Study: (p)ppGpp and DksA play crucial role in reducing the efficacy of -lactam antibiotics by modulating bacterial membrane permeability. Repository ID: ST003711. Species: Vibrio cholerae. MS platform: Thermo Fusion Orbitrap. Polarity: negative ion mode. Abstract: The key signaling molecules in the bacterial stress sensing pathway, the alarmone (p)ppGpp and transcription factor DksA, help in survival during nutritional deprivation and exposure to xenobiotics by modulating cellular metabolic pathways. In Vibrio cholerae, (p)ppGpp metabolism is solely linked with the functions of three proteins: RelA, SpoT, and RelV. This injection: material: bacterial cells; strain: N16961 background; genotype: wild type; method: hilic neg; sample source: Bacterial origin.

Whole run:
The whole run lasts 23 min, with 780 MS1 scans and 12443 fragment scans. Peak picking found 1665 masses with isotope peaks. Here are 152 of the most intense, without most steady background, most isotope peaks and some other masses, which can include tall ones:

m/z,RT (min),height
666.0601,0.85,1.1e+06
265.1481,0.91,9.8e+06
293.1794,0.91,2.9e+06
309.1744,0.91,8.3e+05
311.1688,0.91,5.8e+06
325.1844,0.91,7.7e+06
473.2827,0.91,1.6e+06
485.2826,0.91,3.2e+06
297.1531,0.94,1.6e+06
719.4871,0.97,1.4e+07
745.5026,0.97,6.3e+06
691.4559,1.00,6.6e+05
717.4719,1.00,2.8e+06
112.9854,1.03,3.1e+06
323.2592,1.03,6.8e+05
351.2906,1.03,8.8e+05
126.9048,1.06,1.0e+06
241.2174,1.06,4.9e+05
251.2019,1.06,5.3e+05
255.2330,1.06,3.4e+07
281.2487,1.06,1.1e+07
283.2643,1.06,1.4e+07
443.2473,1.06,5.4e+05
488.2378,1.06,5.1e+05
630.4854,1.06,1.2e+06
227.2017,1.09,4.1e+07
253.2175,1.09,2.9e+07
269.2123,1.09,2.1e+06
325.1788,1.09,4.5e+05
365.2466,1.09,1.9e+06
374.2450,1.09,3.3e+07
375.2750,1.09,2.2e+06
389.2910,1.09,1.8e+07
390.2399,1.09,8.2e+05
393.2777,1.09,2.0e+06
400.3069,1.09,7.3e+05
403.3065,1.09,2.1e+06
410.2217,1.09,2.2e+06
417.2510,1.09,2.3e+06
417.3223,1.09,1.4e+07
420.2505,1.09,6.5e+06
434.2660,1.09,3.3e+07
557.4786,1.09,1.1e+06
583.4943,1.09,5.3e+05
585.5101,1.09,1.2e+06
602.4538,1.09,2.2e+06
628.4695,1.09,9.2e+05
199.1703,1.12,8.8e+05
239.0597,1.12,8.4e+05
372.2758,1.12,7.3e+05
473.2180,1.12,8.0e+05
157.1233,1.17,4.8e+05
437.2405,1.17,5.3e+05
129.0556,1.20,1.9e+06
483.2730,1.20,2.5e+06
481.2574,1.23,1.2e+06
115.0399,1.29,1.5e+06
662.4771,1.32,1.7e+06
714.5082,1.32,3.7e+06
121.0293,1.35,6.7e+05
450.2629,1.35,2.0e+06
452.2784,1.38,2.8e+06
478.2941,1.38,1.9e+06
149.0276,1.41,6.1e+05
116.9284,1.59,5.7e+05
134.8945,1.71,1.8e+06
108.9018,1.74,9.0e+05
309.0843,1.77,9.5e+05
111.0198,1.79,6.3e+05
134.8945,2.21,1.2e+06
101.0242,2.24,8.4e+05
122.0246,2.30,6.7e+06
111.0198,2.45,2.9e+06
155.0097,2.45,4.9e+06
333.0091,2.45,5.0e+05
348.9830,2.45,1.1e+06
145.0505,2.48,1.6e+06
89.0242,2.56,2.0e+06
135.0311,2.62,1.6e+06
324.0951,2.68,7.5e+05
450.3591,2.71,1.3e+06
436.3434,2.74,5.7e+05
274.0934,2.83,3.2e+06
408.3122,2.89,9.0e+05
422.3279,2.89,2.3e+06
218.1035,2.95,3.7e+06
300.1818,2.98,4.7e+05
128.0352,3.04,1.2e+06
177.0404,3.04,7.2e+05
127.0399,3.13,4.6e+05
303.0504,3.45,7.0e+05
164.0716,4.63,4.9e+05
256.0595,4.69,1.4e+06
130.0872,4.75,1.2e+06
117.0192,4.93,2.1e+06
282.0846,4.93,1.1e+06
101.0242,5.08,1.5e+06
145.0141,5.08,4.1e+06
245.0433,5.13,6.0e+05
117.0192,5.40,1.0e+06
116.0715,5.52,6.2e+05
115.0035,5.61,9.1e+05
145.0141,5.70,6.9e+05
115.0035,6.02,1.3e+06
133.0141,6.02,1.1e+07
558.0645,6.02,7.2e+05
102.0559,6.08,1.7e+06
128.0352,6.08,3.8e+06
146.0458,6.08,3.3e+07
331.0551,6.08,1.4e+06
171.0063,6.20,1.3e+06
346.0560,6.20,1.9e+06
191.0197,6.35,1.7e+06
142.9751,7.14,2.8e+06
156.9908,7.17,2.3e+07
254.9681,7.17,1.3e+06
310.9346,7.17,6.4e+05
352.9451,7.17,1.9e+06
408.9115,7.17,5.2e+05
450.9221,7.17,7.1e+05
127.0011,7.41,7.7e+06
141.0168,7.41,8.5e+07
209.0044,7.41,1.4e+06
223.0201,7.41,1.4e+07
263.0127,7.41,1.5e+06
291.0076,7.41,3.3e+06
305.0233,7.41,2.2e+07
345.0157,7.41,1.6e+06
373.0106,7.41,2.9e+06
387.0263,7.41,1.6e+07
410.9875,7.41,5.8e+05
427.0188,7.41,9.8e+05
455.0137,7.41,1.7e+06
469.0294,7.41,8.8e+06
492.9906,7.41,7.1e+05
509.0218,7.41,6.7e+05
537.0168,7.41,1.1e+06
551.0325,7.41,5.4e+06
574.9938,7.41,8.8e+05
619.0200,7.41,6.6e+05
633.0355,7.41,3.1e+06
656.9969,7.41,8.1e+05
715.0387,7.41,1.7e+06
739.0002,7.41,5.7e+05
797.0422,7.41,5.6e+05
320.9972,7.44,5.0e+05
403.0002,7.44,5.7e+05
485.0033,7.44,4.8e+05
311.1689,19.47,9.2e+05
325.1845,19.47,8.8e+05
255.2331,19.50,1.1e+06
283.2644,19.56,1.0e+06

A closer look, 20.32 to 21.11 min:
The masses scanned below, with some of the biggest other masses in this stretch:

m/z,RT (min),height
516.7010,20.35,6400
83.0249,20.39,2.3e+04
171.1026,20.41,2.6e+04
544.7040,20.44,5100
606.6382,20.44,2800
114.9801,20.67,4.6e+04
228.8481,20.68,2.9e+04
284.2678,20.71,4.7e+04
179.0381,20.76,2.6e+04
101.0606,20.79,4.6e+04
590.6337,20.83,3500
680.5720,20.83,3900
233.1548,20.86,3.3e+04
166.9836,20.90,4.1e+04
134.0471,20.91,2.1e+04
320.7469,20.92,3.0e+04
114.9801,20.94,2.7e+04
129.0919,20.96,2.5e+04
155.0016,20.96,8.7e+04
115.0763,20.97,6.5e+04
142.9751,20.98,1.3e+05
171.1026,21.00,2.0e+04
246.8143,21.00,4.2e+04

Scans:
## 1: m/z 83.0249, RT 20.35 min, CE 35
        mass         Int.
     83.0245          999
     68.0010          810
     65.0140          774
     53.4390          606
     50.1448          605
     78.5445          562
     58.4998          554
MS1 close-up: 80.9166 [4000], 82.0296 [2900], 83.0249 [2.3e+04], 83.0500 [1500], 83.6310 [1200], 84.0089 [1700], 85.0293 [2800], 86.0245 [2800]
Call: Ion C3H3N2O-, likely [M-H]- of C3H4N2O; structure open.

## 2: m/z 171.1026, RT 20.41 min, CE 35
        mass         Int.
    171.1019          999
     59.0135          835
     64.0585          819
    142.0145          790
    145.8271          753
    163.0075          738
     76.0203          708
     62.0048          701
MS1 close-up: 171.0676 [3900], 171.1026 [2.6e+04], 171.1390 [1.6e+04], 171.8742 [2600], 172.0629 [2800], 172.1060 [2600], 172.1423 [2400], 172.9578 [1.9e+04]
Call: Tentative composition C9H15O3-. Some main peaks are unassigned, so the spectrum may be mixed.

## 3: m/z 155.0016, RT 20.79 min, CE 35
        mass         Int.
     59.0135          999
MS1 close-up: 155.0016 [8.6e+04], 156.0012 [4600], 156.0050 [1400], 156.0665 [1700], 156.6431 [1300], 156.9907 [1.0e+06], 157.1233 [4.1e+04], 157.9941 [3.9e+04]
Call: Tentative composition C3H7O5S-. The call may need more than this one scan. Estimated probability 0.78.
Ranked candidates for C3H8O5S [M-H]-:
  0.45 LLQ, O=S(=O)(O)CC(O)CO
  0.03 2,2-dihydroxypropane-1-sulfonic acid, CC(O)(O)CS(=O)(=O)O
  0.52 other
Peak formulas, by exact mass:
  59.0135 C2H3O2- (loss of CH4O3S)

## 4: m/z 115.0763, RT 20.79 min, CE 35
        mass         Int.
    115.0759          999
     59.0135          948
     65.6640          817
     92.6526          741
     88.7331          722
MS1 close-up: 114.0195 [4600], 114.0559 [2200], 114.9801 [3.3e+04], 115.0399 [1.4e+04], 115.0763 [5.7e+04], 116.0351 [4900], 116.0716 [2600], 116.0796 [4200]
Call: Tentative composition C6H11O2-. This scan alone may not settle the call. Some main peaks are unassigned, so the spectrum may be mixed.

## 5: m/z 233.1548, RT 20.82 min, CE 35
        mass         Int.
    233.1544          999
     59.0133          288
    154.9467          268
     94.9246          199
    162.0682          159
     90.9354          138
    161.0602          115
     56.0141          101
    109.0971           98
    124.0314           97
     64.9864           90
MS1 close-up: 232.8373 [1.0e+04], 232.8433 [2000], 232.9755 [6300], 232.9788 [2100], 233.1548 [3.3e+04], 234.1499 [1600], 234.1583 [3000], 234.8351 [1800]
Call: Tentative composition C15H21O2-.

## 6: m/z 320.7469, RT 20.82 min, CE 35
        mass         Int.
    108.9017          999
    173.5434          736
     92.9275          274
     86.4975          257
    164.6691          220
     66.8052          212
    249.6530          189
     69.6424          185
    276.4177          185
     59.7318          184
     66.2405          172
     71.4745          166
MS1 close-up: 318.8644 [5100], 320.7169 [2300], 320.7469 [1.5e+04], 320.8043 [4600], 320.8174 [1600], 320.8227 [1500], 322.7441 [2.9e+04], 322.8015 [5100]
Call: Likely inorganic or metal-containing ion. Estimated probability 0.80.

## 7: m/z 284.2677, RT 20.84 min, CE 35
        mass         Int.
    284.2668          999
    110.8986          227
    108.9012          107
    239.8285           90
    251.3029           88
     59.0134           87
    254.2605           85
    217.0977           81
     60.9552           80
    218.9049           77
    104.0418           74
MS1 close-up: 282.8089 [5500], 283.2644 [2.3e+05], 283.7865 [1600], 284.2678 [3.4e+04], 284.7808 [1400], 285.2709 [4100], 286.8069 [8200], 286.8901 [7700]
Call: Tentative composition C18H35O2-. What was isolated is the M+1 isotope of that ion.

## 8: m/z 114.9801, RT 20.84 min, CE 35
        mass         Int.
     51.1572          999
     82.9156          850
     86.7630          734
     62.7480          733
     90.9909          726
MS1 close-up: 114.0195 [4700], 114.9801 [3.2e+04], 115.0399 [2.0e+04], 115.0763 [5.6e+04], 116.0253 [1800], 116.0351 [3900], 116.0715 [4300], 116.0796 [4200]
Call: Tentative composition CH4ClO4-. This ion alone may not settle the call. Some main peaks are unassigned, so the spectrum may be mixed. The spectrum may be mixed.

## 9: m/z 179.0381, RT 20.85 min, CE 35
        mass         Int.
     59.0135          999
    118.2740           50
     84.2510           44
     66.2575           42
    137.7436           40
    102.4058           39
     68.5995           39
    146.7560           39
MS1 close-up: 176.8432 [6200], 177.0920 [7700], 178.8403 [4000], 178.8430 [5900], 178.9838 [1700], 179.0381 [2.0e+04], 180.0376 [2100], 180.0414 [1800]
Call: Ion C6H11O4S-, likely [M-H]- of C6H12O4S; structure open. This scan alone may not settle the call. Estimated probability 0.83.
Peak formulas, by exact mass:
  59.0135 C2H3O2-

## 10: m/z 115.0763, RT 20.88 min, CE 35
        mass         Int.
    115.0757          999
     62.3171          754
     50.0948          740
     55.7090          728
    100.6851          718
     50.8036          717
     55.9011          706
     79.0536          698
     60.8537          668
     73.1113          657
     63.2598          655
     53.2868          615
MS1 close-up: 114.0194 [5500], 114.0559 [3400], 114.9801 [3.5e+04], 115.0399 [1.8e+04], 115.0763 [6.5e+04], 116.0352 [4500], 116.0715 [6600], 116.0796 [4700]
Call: Tentative composition C6H11O2-. This scan alone may not settle the call. Some main peaks are unassigned, so the spectrum may be mixed.

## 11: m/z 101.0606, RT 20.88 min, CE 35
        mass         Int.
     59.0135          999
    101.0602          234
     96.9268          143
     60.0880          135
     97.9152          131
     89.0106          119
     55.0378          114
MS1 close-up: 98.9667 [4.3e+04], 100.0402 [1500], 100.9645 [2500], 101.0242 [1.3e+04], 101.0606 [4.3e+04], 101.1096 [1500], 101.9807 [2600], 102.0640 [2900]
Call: Tentative composition C5H9O2-. This scan alone may not settle the call. Estimated probability 0.88.
Peak formulas, by exact mass:
  59.0135 C2H3O2- (loss of C3H6)
  101.0602 C5H9O2- (precursor)

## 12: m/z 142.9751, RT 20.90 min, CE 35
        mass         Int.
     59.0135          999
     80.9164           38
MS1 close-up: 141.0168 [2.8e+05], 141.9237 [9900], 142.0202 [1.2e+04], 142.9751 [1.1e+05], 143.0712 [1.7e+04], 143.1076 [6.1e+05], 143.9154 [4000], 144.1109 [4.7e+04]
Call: Tentative composition C2H4ClO5-. This ion alone may not settle the call. Estimated probability 0.61. The spectrum may be mixed.

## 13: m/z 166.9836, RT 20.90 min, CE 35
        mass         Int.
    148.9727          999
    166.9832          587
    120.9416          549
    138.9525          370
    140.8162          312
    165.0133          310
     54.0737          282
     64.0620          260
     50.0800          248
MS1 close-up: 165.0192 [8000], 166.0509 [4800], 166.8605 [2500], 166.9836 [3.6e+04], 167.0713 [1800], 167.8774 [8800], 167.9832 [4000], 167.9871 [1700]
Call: Likely inorganic or metal-containing ion. This scan alone may not settle the call. Estimated probability 0.78.

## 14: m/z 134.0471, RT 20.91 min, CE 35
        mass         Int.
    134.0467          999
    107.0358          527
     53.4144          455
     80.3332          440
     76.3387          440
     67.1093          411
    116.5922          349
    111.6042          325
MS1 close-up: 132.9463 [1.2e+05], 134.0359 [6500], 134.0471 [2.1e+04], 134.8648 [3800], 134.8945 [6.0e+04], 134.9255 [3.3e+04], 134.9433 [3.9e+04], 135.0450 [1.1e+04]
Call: Tentative composition C5H4N5-. This scan alone may not settle the call. Some main peaks are unassigned, so the spectrum may be mixed.

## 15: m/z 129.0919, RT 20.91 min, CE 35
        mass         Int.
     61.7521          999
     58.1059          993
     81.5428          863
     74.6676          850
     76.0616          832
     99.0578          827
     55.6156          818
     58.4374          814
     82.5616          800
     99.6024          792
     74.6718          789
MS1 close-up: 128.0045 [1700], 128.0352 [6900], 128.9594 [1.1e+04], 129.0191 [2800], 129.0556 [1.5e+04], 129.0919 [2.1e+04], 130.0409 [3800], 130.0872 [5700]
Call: Tentative composition C7H13O2-. This scan alone may not settle the call. Some main peaks are unassigned, so the spectrum may be mixed. The spectrum may be mixed.

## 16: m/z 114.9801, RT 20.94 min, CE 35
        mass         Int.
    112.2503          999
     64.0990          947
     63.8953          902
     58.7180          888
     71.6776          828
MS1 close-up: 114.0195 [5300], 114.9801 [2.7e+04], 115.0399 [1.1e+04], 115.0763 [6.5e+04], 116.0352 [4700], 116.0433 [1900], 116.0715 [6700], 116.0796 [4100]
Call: Tentative composition CH4ClO4-. This ion alone may not settle the call. Some main peaks are unassigned, so the spectrum may be mixed. The spectrum may be mixed.

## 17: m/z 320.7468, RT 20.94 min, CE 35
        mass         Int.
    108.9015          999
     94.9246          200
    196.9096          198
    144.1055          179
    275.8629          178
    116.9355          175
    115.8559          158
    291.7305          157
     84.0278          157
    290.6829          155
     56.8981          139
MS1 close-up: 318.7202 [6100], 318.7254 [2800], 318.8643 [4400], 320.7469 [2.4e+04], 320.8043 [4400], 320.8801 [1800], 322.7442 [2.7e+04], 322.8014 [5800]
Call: Likely inorganic or metal-containing ion. Estimated probability 0.65.

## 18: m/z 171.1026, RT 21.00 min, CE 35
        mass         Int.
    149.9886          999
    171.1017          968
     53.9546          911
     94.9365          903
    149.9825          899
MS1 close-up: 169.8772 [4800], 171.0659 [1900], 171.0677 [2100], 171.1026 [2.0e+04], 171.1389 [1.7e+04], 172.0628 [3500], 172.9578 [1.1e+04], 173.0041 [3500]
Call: Tentative composition C9H15O3-. This scan alone may not settle the call. Some main peaks are unassigned, so the spectrum may be mixed. The spectrum may be mixed.

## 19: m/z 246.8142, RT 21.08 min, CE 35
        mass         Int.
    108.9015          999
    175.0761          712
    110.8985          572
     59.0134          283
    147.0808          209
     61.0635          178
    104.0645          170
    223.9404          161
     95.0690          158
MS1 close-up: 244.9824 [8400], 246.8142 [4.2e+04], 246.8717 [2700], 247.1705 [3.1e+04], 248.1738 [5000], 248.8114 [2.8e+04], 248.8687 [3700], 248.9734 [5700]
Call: Likely inorganic or metal-containing ion. This scan alone may not settle the call. Estimated probability 0.78.

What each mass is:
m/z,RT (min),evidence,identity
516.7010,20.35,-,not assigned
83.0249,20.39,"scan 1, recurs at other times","probably C3H4N2O [M-H]- (perhaps background, or a peak's tail)"
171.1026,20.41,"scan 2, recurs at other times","tentatively C9H15O3- (the spectrum may be mixed) (perhaps background, or a peak's tail)"
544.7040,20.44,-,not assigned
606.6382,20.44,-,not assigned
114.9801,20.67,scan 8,tentatively CH4ClO4- (the spectrum may be mixed)
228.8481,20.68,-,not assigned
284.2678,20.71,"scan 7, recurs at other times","perhaps an isotope peak of C18H35O2- (perhaps background, or a peak's tail)"
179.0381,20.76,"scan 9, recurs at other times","probably C6H12O4S [M-H]- (perhaps background, or a peak's tail)"
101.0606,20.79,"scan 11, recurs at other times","tentatively C5H9O2- (perhaps background, or a peak's tail)"
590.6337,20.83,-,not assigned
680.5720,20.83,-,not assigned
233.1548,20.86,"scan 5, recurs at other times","tentatively C15H21O2- (perhaps background, or a peak's tail)"
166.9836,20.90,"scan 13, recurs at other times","probably an inorganic or metal-containing ion (perhaps background, or a peak's tail)"
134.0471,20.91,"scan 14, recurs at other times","tentatively C5H4N5- (the spectrum may be mixed) (perhaps background, or a peak's tail)"
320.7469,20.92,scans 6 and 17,probably an inorganic or metal-containing ion
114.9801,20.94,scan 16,tentatively CH4ClO4- (the spectrum may be mixed)
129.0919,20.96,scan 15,tentatively C7H13O2- (the spectrum may be mixed)
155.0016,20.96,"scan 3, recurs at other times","tentatively C3H7O5S- (perhaps background, or a peak's tail)"
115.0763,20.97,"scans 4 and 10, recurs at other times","tentatively C6H11O2- (the spectrum may be mixed) (perhaps background, or a peak's tail)"
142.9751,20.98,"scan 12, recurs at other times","tentatively C2H4ClO5- (the spectrum may be mixed) (perhaps background, or a peak's tail)"
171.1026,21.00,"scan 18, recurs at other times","tentatively C9H15O3- (the spectrum may be mixed) (perhaps background, or a peak's tail)"
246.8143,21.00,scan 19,probably an inorganic or metal-containing ion